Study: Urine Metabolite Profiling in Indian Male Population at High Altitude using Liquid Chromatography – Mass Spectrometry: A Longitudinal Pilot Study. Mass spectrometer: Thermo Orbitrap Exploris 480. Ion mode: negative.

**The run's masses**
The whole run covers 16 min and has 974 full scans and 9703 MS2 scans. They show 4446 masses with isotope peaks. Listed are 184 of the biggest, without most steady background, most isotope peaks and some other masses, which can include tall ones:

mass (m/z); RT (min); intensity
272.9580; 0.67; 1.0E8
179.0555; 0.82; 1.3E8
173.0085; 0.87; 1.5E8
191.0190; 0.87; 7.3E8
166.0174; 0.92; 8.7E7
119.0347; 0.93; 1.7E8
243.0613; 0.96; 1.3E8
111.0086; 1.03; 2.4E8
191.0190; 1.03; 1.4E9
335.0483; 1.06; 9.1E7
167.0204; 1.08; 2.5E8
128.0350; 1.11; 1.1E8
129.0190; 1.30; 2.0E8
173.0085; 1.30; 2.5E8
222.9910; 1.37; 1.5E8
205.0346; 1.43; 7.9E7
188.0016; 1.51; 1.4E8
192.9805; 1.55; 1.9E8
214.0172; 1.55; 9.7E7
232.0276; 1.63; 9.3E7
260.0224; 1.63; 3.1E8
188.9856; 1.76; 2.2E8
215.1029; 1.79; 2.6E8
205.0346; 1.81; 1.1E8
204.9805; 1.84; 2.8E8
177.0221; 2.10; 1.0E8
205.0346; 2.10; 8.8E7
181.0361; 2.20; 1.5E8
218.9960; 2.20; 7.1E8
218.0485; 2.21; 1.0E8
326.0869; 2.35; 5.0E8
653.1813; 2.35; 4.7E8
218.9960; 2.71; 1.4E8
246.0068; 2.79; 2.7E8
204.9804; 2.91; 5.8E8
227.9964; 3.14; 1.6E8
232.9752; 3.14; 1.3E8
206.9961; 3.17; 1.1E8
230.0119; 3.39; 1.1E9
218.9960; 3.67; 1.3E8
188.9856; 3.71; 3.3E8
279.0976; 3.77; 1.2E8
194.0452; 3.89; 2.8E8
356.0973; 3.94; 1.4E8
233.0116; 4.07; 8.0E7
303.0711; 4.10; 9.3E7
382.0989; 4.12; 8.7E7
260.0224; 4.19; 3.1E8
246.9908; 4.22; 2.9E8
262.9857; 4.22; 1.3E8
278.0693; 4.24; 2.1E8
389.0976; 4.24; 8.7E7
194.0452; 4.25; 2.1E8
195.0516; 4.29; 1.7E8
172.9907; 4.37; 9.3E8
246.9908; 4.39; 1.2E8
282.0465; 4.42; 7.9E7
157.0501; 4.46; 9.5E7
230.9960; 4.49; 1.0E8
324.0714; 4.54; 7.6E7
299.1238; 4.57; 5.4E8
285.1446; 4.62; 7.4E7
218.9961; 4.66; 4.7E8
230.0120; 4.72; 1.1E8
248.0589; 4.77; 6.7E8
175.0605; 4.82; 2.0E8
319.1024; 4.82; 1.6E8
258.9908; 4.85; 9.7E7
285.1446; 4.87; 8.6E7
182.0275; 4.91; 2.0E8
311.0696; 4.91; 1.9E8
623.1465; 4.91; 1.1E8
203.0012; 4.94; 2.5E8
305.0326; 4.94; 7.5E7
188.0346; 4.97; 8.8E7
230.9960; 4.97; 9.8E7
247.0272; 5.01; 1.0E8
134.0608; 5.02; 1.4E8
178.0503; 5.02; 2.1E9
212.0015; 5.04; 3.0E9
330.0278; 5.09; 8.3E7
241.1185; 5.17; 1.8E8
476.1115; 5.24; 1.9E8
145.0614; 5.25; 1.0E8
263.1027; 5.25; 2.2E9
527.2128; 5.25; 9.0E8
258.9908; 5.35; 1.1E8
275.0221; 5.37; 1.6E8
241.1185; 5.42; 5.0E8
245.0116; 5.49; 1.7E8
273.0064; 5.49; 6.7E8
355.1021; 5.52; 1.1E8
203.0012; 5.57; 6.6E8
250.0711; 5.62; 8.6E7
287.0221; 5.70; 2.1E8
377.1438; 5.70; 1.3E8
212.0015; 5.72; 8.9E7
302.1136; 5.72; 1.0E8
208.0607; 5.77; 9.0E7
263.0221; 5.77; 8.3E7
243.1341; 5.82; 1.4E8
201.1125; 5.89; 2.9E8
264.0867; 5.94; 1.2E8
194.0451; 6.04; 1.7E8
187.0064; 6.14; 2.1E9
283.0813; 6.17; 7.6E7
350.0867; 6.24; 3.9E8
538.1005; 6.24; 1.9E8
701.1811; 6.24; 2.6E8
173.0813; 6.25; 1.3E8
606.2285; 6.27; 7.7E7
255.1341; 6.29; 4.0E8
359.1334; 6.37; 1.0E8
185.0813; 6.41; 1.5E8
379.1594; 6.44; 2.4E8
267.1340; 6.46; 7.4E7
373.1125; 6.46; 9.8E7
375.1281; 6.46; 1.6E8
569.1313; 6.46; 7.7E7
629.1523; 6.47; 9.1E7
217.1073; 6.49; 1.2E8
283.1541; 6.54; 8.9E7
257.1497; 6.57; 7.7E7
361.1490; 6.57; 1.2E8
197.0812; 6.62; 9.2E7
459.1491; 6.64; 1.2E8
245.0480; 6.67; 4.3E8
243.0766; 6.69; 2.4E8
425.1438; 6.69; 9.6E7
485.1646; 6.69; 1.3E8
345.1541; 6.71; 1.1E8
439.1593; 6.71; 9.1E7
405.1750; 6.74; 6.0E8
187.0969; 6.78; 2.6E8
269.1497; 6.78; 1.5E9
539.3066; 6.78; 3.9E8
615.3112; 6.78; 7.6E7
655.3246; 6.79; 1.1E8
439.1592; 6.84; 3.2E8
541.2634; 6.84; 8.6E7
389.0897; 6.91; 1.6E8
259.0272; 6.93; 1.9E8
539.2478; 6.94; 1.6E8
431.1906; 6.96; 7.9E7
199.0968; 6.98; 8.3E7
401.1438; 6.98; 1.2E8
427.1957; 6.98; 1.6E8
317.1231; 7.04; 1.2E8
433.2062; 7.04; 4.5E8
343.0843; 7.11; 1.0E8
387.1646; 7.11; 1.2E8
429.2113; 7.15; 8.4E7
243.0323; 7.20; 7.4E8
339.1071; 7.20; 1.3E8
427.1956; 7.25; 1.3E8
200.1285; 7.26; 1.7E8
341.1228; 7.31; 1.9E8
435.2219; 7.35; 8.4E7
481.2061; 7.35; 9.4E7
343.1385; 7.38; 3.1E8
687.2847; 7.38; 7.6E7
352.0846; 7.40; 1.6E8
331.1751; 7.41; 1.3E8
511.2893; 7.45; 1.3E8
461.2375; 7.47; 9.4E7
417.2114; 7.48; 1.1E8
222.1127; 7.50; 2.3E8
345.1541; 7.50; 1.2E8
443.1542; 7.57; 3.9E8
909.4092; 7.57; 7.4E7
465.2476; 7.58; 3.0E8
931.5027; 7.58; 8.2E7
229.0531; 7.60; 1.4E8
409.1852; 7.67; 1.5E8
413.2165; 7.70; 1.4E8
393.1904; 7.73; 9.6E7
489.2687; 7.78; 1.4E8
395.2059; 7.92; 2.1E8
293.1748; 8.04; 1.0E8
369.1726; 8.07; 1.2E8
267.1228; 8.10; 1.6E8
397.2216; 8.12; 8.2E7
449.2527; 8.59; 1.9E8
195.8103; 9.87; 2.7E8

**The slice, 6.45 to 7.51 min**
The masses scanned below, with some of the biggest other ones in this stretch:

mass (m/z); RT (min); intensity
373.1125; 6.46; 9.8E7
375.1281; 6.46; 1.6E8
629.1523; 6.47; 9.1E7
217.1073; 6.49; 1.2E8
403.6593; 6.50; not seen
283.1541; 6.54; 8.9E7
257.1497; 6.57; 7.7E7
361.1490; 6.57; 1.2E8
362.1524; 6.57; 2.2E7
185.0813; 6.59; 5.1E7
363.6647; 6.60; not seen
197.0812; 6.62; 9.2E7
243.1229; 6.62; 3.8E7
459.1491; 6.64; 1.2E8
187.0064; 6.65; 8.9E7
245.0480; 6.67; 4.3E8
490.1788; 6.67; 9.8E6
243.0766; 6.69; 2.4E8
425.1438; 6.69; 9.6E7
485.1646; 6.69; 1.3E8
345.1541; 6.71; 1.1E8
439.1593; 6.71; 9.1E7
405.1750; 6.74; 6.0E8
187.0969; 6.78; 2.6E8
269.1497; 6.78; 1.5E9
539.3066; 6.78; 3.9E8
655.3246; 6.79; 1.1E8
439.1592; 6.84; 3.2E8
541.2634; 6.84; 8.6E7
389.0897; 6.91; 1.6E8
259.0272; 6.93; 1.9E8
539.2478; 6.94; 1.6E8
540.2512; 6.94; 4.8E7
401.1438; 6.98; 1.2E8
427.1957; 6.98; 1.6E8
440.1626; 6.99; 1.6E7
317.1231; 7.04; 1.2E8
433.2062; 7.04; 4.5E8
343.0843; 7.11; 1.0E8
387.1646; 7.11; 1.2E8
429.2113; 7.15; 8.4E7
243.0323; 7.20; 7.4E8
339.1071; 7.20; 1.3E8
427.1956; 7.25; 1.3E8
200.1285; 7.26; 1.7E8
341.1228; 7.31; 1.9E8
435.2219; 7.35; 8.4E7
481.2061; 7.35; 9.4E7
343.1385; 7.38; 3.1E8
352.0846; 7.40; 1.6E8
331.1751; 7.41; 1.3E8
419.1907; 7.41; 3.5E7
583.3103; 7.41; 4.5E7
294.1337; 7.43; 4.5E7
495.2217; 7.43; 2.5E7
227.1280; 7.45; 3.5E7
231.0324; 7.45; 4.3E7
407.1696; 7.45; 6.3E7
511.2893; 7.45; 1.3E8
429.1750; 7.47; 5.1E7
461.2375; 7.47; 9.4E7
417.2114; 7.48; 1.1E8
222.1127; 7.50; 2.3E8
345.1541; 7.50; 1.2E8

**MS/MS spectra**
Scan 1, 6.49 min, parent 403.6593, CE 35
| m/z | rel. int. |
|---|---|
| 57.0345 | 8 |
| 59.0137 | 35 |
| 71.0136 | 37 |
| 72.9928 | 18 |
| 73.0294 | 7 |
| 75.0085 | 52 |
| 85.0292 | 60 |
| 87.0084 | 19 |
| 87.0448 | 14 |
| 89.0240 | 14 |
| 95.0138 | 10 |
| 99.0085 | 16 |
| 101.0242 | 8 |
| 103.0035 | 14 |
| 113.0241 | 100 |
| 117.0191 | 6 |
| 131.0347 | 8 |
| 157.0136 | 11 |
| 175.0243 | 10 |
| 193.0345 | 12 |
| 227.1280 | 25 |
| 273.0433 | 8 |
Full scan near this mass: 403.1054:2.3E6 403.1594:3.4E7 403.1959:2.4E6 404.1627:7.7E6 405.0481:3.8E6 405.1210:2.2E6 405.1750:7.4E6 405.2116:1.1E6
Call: By mass alone: 157.0136 C6H5O5-, 131.0347 C5H7O4-, 117.0191 C4H5O4-, 113.0241 C5H5O3-, 103.0035 C3H3O4-, 101.0242 C4H5O3-, 99.0085 C4H3O3-, 95.0138 C5H3O2-, 89.0240 C3H5O3-, 87.0448 C4H7O2-, 87.0084 C3H3O3-, 85.0292 C4H5O2-, 75.0085 C2H3O3-, 73.0294 C3H5O2-, 72.9928 C2HO3-, 71.0136 C3H3O2-, 59.0137 C2H3O2-, 57.0345 C3H5O-. Commonly read as 113.0241 (hexuronic acid or hexose fragment), though other structures fit.

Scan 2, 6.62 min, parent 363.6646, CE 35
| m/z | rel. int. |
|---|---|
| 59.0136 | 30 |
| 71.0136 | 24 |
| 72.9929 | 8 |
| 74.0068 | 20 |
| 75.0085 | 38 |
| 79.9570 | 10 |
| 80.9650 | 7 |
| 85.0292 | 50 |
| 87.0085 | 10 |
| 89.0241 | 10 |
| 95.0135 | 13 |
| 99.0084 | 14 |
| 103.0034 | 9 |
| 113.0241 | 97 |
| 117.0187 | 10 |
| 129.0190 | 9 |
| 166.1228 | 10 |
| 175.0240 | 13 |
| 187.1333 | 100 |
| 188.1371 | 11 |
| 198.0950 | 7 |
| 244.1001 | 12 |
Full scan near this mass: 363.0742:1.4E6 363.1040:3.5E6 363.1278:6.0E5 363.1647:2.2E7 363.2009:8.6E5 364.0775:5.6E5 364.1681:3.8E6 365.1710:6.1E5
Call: By mass alone: 129.0190 C5H5O4-, 117.0187 C4H5O4-, 113.0241 C5H5O3-, 103.0034 C3H3O4-, 99.0084 C4H3O3-, 95.0135 C5H3O2-, 89.0241 C3H5O3-, 87.0085 C3H3O3-, 85.0292 C4H5O2-, 75.0085 C2H3O3-, 72.9929 C2HO3-, 71.0136 C3H3O2-, 59.0136 C2H3O2-. Commonly read as 113.0241 (hexuronic acid or hexose fragment), though other structures fit.

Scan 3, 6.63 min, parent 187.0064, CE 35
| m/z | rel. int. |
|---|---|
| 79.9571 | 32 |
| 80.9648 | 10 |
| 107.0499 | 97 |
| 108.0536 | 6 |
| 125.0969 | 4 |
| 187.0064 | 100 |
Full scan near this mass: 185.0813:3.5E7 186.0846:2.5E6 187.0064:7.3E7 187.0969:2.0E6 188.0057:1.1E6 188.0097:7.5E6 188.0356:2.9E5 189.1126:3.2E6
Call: [M-H]- of C7H8O4S, probably p-Cresol sulfate, Cc1ccc(OS(=O)(=O)O)cc1. Likely class: Organic sulfuric acids and derivatives.
Chance of each structure for C7H8O4S [M-H]-: p-Cresol sulfate, Cc1ccc(OS(=O)(=O)O)cc1 73% | o-cresol sulfate, Cc1ccccc1OS(=O)(=O)O 5% | not listed 22%
Assigned peaks: 80.9648 = HO3S- (loss of C7H6O) | 107.0499 = C7H7O- (*Oc1ccc(C)cc1) | 187.0064 = C7H7O4S- precursor

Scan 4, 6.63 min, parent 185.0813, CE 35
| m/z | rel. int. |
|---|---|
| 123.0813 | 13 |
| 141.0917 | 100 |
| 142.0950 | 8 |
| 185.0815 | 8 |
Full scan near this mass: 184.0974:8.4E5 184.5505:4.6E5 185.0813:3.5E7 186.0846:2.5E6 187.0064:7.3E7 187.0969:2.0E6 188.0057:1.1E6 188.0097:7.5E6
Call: Likely formula C9H14O4 ([M-H]-, ion C9H13O4-).
Chance of each structure for C9H14O4 [M-H]-: 1,1-Cyclopentanediacetic acid, O=C(O)CC1(CC(=O)O)CCCC1 8% | Gabapentin Related Compound E, O=C(O)CC1(C(=O)O)CCCCC1 5% | 3-(Carboxymethyl)-2,2-dimethylcyclobutanecarboxylic acid, CC1(C)C(CC(=O)O)CC1C(=O)O 3% | not listed 84%
Assigned peaks: 123.0813 = C8H11O- (loss of CH2O3) | 141.0917 = C8H13O2- (loss of CO2) | 185.0815 = C9H13O4- precursor

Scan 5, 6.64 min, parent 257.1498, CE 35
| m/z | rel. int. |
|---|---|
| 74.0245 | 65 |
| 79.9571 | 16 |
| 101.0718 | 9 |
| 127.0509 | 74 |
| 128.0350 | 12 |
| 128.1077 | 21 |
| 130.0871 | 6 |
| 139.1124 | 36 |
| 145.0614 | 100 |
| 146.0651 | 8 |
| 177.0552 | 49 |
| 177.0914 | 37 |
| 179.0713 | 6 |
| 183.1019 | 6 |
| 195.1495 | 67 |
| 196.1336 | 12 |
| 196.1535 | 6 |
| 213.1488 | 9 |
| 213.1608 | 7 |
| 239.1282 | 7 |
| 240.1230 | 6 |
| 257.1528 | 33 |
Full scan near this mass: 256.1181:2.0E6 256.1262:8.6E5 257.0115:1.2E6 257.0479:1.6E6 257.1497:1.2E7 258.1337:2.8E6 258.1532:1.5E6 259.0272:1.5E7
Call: [M-H]- of C12H22N2O4; best candidate, uncertain: Gln-C7:0, CCCCCCC(=O)NC(CCC(N)=O)C(=O)O.
Chance of each structure for C12H22N2O4 [M-H]-: Gln-C7:0, CCCCCCC(=O)NC(CCC(N)=O)C(=O)O 66% | 4-methylhexanoylglutamine, CCC(C)CCC(=O)NC(CCC(N)=O)C(=O)O 3% | not listed 31%
Assigned peaks: 74.0245 = C2H4NO2- (loss of C10H17NO2) | 101.0718 = C4H9N2O- (loss of C8H12O3) | 127.0509 = C5H7N2O2- (loss of C7H14O2) | 128.0350 = C5H6NO3- (loss of C7H15NO) | 128.1077 = C7H14NO- (loss of C5H7NO3) | 130.0871 = C6H12NO2- (loss of C6H9NO2) | 139.1124 = C9H15O- (loss of C3H6N2O3) | 145.0614 = C5H9N2O3- (loss of C7H12O) | 177.0914 = C11H13O2- | 179.0713 = C10H11O3- | 183.1019 = C10H15O3- (loss of C2H6N2O) | 195.1495 = C11H19N2O- (loss of CH2O3) | 196.1336 = C11H18NO2- (loss of CH3NO2) | 213.1608 = C11H21N2O2- (loss of CO2) | 240.1230 = C12H18NO4- (loss of NH3) | 257.1528 = C12H21N2O4- precursor

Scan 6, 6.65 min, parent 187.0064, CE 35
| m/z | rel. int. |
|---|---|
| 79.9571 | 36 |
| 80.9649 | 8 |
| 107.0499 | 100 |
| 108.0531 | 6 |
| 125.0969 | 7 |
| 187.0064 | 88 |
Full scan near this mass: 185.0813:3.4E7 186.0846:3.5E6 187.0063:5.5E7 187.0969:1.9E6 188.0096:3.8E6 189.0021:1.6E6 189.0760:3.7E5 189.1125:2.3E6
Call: [M-H]- of C7H8O4S, probably p-Cresol sulfate, Cc1ccc(OS(=O)(=O)O)cc1.
Chance of each structure for C7H8O4S [M-H]-: p-Cresol sulfate, Cc1ccc(OS(=O)(=O)O)cc1 74% | o-cresol sulfate, Cc1ccccc1OS(=O)(=O)O 5% | not listed 21%
Assigned peaks: 80.9649 = HO3S- (loss of C7H6O) | 107.0499 = C7H7O- (*Oc1ccc(C)cc1) | 187.0064 = C7H7O4S- precursor

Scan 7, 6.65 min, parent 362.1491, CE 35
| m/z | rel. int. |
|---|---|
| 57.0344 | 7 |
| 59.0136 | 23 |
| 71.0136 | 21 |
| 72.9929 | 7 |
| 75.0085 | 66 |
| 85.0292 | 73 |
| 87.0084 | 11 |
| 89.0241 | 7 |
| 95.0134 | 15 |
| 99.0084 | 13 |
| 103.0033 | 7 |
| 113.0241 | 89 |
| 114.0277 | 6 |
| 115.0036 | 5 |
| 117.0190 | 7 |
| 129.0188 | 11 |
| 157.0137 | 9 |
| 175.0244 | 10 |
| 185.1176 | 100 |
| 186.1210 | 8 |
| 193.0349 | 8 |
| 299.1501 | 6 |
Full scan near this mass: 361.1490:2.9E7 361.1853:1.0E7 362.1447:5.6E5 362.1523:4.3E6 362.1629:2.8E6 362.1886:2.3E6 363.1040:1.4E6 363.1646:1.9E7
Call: Candidate ion formulas, none certain: C12H30NO7P2- 0.86. If C12H30NO7P2-: fragment formulas: 185.1176 C10H17O3-, 129.0188 C5H5O4-, 117.0190 C4H5O4-, 115.0036 C4H3O4-, 113.0241 C5H5O3-, 103.0033 C3H3O4-, 99.0084 C4H3O3-, 95.0134 C5H3O2-, 89.0241 C3H5O3-, 87.0084 C3H3O3-, 85.0292 C4H5O2-, 75.0085 C2H3O3-, 72.9929 C2HO3-, 71.0136 C3H3O2-, 59.0136 C2H3O2-, 57.0344 C3H5O-. The spectrum may be mixed.

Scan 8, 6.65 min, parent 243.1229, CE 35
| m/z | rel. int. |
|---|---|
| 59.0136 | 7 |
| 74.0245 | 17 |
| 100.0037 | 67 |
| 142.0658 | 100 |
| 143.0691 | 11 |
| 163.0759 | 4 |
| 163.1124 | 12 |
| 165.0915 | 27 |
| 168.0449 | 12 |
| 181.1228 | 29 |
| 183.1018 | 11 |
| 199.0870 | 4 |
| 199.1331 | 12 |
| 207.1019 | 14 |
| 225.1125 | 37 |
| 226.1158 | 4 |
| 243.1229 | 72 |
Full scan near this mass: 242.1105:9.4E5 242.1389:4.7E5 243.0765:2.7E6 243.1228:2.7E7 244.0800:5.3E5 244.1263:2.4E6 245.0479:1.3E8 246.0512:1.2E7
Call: Ion formula probably C12H19O5-.

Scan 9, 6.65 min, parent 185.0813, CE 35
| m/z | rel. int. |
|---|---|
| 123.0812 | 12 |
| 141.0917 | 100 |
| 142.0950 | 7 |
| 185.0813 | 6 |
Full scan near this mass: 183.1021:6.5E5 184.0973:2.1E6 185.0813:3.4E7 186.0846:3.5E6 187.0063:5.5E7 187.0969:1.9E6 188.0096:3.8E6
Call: Likely formula C9H14O4 ([M-H]-, ion C9H13O4-). A better scan would help confirm this.
Chance of each structure for C9H14O4 [M-H]-: 1,1-Cyclopentanediacetic acid, O=C(O)CC1(CC(=O)O)CCCC1 7% | Gabapentin Related Compound E, O=C(O)CC1(C(=O)O)CCCCC1 4% | 3-(Carboxymethyl)-2,2-dimethylcyclobutanecarboxylic acid, CC1(C)C(CC(=O)O)CC1C(=O)O 3% | not listed 86%
Assigned peaks: 123.0812 = C8H11O- (loss of CH2O3) | 141.0917 = C8H13O2- (loss of CO2) | 185.0813 = C9H13O4- precursor

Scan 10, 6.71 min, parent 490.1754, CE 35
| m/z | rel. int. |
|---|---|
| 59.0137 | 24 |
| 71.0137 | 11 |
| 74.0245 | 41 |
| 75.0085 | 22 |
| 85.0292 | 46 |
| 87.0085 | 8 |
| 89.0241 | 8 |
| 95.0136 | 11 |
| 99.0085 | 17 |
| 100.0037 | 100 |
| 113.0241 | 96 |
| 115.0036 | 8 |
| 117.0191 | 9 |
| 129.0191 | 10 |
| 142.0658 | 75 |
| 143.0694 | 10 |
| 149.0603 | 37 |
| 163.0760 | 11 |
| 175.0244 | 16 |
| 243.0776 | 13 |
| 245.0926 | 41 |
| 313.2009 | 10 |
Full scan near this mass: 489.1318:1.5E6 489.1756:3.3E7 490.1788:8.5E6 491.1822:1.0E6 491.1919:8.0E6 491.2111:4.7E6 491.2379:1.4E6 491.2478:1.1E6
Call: Candidate ion formulas, none certain: C30H24N3O4- 0.62. Top candidate: [M-H]- of C30H25N3O4. If C30H24N3O4-: assigned ions: 245.0926 C13H13N2O3-, 243.0776 C13H11N2O3-, 163.0760 C10H11O2-, 149.0603 C9H9O2-, 142.0658 C10H8N-, 129.0191 C5H5O4-, 117.0191 C4H5O4-, 115.0036 C4H3O4-, 113.0241 C5H5O3-, 100.0037 C3H2NO3-, 99.0085 C4H3O3-, 95.0136 C5H3O2-, 89.0241 C3H5O3-, 87.0085 C3H3O3-, 85.0292 C4H5O2-, 75.0085 C2H3O3-, 74.0245 C2H4NO2-, 71.0137 C3H3O2-, 59.0137 C2H3O2-.

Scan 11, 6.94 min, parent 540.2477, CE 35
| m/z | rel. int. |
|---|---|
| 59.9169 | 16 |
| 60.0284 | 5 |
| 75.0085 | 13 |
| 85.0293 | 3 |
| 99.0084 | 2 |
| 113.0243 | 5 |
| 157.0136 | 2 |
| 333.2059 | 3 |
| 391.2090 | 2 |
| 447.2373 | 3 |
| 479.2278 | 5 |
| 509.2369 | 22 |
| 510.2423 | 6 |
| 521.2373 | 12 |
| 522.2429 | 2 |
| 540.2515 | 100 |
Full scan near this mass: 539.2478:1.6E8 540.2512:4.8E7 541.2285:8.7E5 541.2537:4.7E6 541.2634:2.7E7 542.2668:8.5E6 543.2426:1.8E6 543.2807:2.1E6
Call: By mass alone: 157.0136 C6H5O5-, 113.0243 C5H5O3-, 99.0084 C4H3O3-, 85.0293 C4H5O2-, 75.0085 C2H3O3-. Commonly read as 113.0243 (hexuronic acid or hexose fragment), though other structures fit.

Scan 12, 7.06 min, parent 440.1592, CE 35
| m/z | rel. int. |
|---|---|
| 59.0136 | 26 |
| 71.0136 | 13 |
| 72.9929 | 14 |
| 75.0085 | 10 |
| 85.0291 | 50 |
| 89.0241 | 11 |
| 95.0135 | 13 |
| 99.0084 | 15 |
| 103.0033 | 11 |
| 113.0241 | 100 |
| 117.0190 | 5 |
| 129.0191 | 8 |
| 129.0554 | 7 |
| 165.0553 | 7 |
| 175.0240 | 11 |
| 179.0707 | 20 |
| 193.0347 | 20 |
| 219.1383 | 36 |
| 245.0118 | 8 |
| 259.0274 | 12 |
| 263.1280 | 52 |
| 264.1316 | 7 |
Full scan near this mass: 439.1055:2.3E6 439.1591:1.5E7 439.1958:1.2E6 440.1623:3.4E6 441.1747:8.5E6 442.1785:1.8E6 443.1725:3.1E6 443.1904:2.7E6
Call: By mass alone: 129.0554 C6H9O3-, 129.0191 C5H5O4-, 117.0190 C4H5O4-, 113.0241 C5H5O3-, 103.0033 C3H3O4-, 99.0084 C4H3O3-, 95.0135 C5H3O2-, 89.0241 C3H5O3-, 85.0291 C4H5O2-, 75.0085 C2H3O3-, 72.9929 C2HO3-, 71.0136 C3H3O2-, 59.0136 C2H3O2-. Commonly read as 113.0241 (hexuronic acid or hexose fragment), though other structures fit.

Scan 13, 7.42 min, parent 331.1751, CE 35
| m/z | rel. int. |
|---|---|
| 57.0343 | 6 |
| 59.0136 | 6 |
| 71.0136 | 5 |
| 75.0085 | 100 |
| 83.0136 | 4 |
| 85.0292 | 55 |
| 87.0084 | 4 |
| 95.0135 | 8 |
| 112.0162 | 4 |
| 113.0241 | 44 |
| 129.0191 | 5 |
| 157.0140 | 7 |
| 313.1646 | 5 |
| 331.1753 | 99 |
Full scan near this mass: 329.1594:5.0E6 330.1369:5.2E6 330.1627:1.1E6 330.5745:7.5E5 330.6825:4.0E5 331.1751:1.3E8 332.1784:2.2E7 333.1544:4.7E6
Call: Ion formula C16H27O7-; adduct and structure open.
Assigned peaks: 57.0343 = C3H5O- | 59.0136 = C2H3O2- | 71.0136 = C3H3O2- | 75.0085 = C2H3O3- | 83.0136 = C4H3O2- | 85.0292 = C4H5O2- | 87.0084 = C3H3O3- | 95.0135 = C5H3O2- | 113.0241 = C5H5O3- | 129.0191 = C5H5O4- | 157.0140 = C6H5O5- (loss of C10H22O2) | 313.1646 = C16H25O6- (loss of H2O) | 331.1753 = C16H27O7- precursor

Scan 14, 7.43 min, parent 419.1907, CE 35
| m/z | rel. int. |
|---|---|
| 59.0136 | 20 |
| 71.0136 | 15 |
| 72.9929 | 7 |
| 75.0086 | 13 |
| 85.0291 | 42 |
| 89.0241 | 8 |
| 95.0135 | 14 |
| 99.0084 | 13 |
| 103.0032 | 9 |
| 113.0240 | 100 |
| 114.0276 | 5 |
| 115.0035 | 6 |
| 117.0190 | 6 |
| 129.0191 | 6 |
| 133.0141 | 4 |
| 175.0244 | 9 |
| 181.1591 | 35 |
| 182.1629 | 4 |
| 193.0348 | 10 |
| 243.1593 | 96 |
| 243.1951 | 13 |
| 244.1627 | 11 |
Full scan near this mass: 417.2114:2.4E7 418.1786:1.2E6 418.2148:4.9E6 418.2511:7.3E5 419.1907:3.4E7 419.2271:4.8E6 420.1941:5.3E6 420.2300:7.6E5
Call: Likely formula C19H32O10 ([M-H]-, ion C19H31O10-).
Assigned peaks: 59.0136 = C2H3O2- | 71.0136 = C3H3O2- | 72.9929 = C2HO3- | 75.0086 = C2H3O3- | 85.0291 = C4H5O2- | 89.0241 = C3H5O3- | 95.0135 = C5H3O2- | 99.0084 = C4H3O3- | 103.0032 = C3H3O4- | 113.0240 = C5H5O3- | 115.0035 = C4H3O4- | 117.0190 = C4H5O4- | 129.0191 = C5H5O4- | 133.0141 = C4H5O5- | 175.0244 = C6H7O6- | 181.1591 = C12H21O- | 193.0348 = C6H9O7- | 243.1593 = C13H23O4- (loss of C6H8O6) | 243.1951 = C14H27O3- (loss of C5H4O7)

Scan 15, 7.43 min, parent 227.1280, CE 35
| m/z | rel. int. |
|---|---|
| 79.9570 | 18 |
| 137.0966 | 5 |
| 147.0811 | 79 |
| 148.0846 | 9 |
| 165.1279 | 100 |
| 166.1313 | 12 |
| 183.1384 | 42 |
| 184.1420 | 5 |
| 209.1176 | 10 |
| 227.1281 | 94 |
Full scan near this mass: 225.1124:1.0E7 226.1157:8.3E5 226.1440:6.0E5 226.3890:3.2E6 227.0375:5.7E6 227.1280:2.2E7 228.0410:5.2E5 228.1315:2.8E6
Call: Ion formula C12H19O4-; adduct and structure open.
Assigned peaks: 137.0966 = C9H13O- (loss of C3H6O3) | 147.0811 = C10H11O- | 165.1279 = C11H17O- (loss of CH2O3) | 183.1384 = C11H19O2- (loss of CO2) | 209.1176 = C12H17O3- (loss of H2O) | 227.1281 = C12H19O4- precursor

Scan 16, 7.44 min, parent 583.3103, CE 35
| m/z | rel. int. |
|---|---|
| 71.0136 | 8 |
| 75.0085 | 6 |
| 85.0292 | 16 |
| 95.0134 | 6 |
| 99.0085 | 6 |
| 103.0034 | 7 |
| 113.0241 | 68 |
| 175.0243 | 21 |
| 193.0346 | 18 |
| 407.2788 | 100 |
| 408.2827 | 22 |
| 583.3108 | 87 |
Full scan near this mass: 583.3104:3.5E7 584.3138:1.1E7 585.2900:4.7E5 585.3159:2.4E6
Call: Ion formula C30H47O11-; adduct and structure open. Likely class: Steroids and steroid derivatives.
Assigned peaks: 71.0136 = C3H3O2- | 75.0085 = C2H3O3- | 85.0292 = C4H5O2- | 95.0134 = C5H3O2- | 99.0085 = C4H3O3- | 103.0034 = C3H3O4- | 113.0241 = C5H5O3- | 175.0243 = C6H7O6- | 193.0346 = C6H9O7- | 407.2788 = C24H39O5- (loss of C6H8O6) | 583.3108 = C30H47O11- precursor

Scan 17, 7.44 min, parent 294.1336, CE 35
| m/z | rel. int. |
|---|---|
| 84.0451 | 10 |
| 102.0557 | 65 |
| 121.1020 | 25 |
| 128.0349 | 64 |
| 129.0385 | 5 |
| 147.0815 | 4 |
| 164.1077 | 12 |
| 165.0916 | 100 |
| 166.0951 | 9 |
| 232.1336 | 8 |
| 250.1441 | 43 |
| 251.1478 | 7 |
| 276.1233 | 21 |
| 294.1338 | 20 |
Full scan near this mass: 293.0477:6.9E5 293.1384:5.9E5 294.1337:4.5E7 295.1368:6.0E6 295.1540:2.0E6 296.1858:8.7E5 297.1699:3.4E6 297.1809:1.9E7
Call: Ion formula C15H20NO5-; adduct and structure open.
Assigned peaks: 84.0451 = C4H6NO- | 102.0557 = C4H8NO2- (loss of C11H12O3) | 121.1020 = C9H13- (loss of C6H7NO5) | 128.0349 = C5H6NO3- (loss of C10H14O2) | 147.0815 = C10H11O- (loss of C5H9NO4) | 164.1077 = C10H14NO- (loss of C5H6O4) | 165.0916 = C10H13O2- (loss of C5H7NO3) | 232.1336 = C14H18NO2- (loss of CH2O3) | 250.1441 = C14H20NO3- (loss of CO2) | 276.1233 = C15H18NO4- (loss of H2O) | 294.1338 = C15H20NO5- precursor

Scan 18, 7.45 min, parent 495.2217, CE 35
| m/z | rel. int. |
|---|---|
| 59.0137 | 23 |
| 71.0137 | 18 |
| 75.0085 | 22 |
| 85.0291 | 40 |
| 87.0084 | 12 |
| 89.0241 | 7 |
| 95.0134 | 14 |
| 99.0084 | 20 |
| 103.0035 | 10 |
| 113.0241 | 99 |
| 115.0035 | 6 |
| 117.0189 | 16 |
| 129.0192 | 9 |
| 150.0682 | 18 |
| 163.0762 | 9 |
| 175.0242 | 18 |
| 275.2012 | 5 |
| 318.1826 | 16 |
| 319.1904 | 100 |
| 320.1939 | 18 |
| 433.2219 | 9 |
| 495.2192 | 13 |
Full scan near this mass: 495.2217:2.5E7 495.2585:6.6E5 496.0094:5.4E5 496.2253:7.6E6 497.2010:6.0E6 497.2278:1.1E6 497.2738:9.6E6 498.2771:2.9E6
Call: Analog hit: alpha-CEHC glucuronide | Cc1c(C)c2c(c(C)c1OC1OC(C(=O)O)C(O)C(O)C1O)CCC(C)(CCC(=O)O)O2 | [M-H]- | delta +42.0470 | +C3H6. Formula C25H36O10, [M-H]-. The formula is firmer than the structure.
Assigned peaks: 59.0137 = C2H3O2- | 71.0137 = C3H3O2- | 75.0085 = C2H3O3- | 85.0291 = C4H5O2- | 87.0084 = C3H3O3- | 95.0134 = C5H3O2- | 99.0084 = C4H3O3- | 103.0035 = C3H3O4- | 113.0241 = C5H5O3- | 117.0189 = C4H5O4- | 129.0192 = C5H5O4- | 150.0682 = C9H10O2-• | 163.0762 = C10H11O2- | 175.0242 = C6H7O6- | 275.2012 = C18H27O2- | 318.1826 = C19H26O4-• | 319.1904 = C19H27O4- (loss of C6H8O6) | 495.2192 = C25H35O10- precursor

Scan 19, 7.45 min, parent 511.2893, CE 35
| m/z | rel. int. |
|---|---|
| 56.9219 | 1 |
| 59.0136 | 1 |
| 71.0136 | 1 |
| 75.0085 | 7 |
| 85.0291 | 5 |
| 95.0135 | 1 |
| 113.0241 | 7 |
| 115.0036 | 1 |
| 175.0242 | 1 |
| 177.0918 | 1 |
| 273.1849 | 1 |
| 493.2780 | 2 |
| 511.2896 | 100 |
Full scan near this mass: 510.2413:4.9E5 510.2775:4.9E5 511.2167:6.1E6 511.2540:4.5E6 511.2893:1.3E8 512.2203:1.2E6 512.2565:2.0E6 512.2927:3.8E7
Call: Likely formula C27H44O9 ([M-H]-, ion C27H43O9-).
Chance of each structure for C27H44O9 [M-H]-: CC12CCC(O)CC1CCC1C2CCC2(C)C(C(CO)OC3OC(C(=O)O)C(O)C(O)C3O)CCC12 18% | Pregnanetriol 3a-O-b-glucuronide, CC(O)C1(O)CCC2C3CCC4CC(OC5OC(C(=O)O)C(O)C(O)C5O)CCC4(C)C3CCC21C 9% | CC(O)C1CCC2C3CC(OC4OC(C(=O)O)C(O)C(O)C4O)C4CC(O)CCC4(C)C3CCC12C 7% | CC(O)C1CCC2C3CC(O)C4CC(OC5OC(C(=O)O)C(O)C(O)C5O)CCC4(C)C3CCC12C 6% | CC(OC1OC(C(=O)O)C(O)C(O)C1O)C1CCC2C3CC(O)C4CC(O)CCC4(C)C3CCC12C 3% | not listed 57%
Assigned peaks: 59.0136 = C2H3O2- | 71.0136 = C3H3O2- | 75.0085 = C2H3O3- | 85.0291 = C4H5O2- | 95.0135 = C5H3O2- | 113.0241 = C5H5O3- | 115.0036 = C4H3O4- | 175.0242 = C6H7O6- | 177.0918 = C11H13O2- | 273.1849 = C18H25O2- | 493.2780 = C27H41O8- (loss of H2O) | 511.2896 = C27H43O9- precursor

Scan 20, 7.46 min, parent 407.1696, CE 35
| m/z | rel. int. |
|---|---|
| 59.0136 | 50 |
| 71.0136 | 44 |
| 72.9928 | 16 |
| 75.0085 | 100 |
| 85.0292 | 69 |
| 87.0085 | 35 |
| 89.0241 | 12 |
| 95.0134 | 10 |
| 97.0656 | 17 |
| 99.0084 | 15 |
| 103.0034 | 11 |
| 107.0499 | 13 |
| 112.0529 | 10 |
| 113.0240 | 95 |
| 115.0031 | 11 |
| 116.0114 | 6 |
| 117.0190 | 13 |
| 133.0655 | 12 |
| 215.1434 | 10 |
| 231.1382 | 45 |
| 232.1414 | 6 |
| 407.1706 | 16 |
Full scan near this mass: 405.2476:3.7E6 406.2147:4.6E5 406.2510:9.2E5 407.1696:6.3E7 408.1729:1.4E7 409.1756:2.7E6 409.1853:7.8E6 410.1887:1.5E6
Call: Likely formula C21H28O8 ([M-H]-, ion C21H27O8-).
Assigned peaks: 59.0136 = C2H3O2- | 71.0136 = C3H3O2- | 72.9928 = C2HO3- | 75.0085 = C2H3O3- | 85.0292 = C4H5O2- | 87.0085 = C3H3O3- | 89.0241 = C3H5O3- | 95.0134 = C5H3O2- | 97.0656 = C6H9O- | 99.0084 = C4H3O3- | 103.0034 = C3H3O4- | 107.0499 = C7H7O- | 113.0240 = C5H5O3- | 115.0031 = C4H3O4- | 117.0190 = C4H5O4- | 133.0655 = C9H9O- | 215.1434 = C15H19O- (loss of C6H8O7) | 231.1382 = C15H19O2- (loss of C6H8O6) | 407.1706 = C21H27O8- precursor

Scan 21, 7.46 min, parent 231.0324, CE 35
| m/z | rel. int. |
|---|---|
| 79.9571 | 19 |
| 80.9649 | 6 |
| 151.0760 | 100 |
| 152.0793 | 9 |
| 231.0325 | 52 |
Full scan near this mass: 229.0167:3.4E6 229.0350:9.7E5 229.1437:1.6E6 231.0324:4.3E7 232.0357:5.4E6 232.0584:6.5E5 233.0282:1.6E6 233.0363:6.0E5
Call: Likely formula C9H12O5S ([M-H]-, ion C9H11O5S-).
Assigned peaks: 80.9649 = HO3S- (loss of C9H10O2) | 151.0760 = C9H11O2- (loss of SO3) | 231.0325 = C9H11O5S- precursor

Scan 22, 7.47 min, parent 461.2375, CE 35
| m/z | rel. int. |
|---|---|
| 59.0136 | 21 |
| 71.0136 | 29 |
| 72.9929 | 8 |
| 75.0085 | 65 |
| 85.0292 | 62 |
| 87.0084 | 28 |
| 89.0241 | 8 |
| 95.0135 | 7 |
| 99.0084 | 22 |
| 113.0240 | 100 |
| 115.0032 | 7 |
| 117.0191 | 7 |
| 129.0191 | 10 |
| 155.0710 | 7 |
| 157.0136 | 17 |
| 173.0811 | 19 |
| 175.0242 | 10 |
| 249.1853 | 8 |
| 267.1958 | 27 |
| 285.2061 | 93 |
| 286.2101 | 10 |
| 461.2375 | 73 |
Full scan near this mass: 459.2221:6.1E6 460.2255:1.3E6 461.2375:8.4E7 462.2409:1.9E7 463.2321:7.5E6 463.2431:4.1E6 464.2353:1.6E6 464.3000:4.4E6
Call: Likely formula C22H38O10 ([M-H]-, ion C22H37O10-).
Assigned peaks: 59.0136 = C2H3O2- | 71.0136 = C3H3O2- | 72.9929 = C2HO3- | 75.0085 = C2H3O3- | 85.0292 = C4H5O2- | 87.0084 = C3H3O3- | 89.0241 = C3H5O3- | 95.0135 = C5H3O2- | 99.0084 = C4H3O3- | 113.0240 = C5H5O3- | 115.0032 = C4H3O4- | 117.0191 = C4H5O4- | 129.0191 = C5H5O4- | 155.0710 = C8H11O3- | 157.0136 = C6H5O5- | 173.0811 = C8H13O4- | 175.0242 = C6H7O6- | 249.1853 = C16H25O2- | 267.1958 = C16H27O3- (loss of C6H10O7) | 285.2061 = C16H29O4- (loss of C6H8O6) | 461.2375 = C22H37O10- precursor

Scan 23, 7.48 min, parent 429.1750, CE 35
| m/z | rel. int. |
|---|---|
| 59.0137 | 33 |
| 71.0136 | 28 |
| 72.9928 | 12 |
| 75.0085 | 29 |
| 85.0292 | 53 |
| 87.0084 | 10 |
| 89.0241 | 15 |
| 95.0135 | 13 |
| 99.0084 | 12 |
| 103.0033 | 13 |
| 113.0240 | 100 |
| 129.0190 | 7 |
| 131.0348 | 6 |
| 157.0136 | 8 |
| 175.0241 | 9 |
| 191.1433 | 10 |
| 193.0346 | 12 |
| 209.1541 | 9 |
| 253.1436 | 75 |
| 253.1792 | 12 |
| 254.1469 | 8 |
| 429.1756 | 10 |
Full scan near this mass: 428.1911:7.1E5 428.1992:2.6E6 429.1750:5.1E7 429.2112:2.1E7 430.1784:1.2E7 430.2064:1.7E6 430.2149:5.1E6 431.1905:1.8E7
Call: Likely formula C20H30O10 ([M-H]-, ion C20H29O10-).
Assigned peaks: 59.0137 = C2H3O2- | 71.0136 = C3H3O2- | 72.9928 = C2HO3- | 75.0085 = C2H3O3- | 85.0292 = C4H5O2- | 87.0084 = C3H3O3- | 89.0241 = C3H5O3- | 95.0135 = C5H3O2- | 99.0084 = C4H3O3- | 103.0033 = C3H3O4- | 113.0240 = C5H5O3- | 129.0190 = C5H5O4- | 131.0348 = C5H7O4- | 157.0136 = C6H5O5- | 175.0241 = C6H7O6- | 191.1433 = C13H19O- | 193.0346 = C6H9O7- | 209.1541 = C13H21O2- | 253.1436 = C14H21O4- (loss of C6H8O6) | 253.1792 = C15H25O3- (loss of C5H4O7) | 429.1756 = C20H29O10- precursor

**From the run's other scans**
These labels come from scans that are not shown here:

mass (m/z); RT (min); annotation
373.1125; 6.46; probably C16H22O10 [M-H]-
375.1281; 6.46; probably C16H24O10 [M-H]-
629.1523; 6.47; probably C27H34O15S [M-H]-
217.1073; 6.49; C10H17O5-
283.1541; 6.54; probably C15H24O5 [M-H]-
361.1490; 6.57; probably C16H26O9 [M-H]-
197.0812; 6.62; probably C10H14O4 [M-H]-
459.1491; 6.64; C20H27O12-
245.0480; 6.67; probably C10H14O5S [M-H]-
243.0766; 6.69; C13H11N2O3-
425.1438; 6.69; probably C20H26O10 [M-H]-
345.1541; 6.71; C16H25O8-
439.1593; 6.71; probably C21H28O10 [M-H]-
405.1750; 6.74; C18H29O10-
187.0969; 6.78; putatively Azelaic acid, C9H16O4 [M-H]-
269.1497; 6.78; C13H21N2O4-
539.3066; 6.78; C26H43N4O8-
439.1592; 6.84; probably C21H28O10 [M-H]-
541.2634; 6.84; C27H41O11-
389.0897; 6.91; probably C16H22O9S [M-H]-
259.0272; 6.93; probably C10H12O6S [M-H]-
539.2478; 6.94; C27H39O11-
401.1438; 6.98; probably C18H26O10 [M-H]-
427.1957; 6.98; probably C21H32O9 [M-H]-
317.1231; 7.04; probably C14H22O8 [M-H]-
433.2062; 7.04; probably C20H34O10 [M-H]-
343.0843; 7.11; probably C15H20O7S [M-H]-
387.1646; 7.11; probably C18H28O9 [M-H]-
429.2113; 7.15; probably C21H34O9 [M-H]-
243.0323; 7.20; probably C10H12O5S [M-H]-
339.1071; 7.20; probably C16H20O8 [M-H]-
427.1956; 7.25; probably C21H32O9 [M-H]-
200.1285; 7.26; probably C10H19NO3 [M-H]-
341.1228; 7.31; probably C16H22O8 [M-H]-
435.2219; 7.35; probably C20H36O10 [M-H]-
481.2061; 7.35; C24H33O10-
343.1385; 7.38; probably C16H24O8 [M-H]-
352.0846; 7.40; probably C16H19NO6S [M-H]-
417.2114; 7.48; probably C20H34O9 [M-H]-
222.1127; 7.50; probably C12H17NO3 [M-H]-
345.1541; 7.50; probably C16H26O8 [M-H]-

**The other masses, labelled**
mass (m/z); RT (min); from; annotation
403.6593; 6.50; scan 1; not assigned
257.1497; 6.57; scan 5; tentatively Gln-C7:0, C12H22N2O4 [M-H]-
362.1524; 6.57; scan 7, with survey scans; probably an isotope peak of 361.1490
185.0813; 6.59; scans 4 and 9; probably C9H14O4 [M-H]-
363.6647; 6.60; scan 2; not assigned
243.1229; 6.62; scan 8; tentatively C12H19O5-
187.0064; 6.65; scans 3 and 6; likely p-Cresol sulfate, C7H8O4S [M-H]-
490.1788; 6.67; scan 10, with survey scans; probably an isotope peak of 489.1754
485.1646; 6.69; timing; probably [M+HCOO]- of the molecule that gives 439.1593 (C21H28O10)
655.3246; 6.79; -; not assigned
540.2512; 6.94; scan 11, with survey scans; probably an isotope peak of 539.2478
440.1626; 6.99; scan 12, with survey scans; probably an isotope peak of 439.1592
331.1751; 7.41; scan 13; C16H27O7-
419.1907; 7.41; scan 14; probably C19H32O10 [M-H]-
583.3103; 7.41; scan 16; C30H47O11-
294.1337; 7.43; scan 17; C15H20NO5-
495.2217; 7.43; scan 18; probably C25H36O10 [M-H]-
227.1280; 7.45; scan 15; C12H19O4-
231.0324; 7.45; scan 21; probably C9H12O5S [M-H]-
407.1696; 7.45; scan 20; probably C21H28O8 [M-H]-
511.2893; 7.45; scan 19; probably C27H44O9 [M-H]-
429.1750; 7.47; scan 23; probably C20H30O10 [M-H]-
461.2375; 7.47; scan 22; probably C22H38O10 [M-H]-

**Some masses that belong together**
- At 6.71 min, 2 masses probably come from one molecule, C21H28O10: 439.1593 [M-H]- and 485.1646 [M+HCOO]-.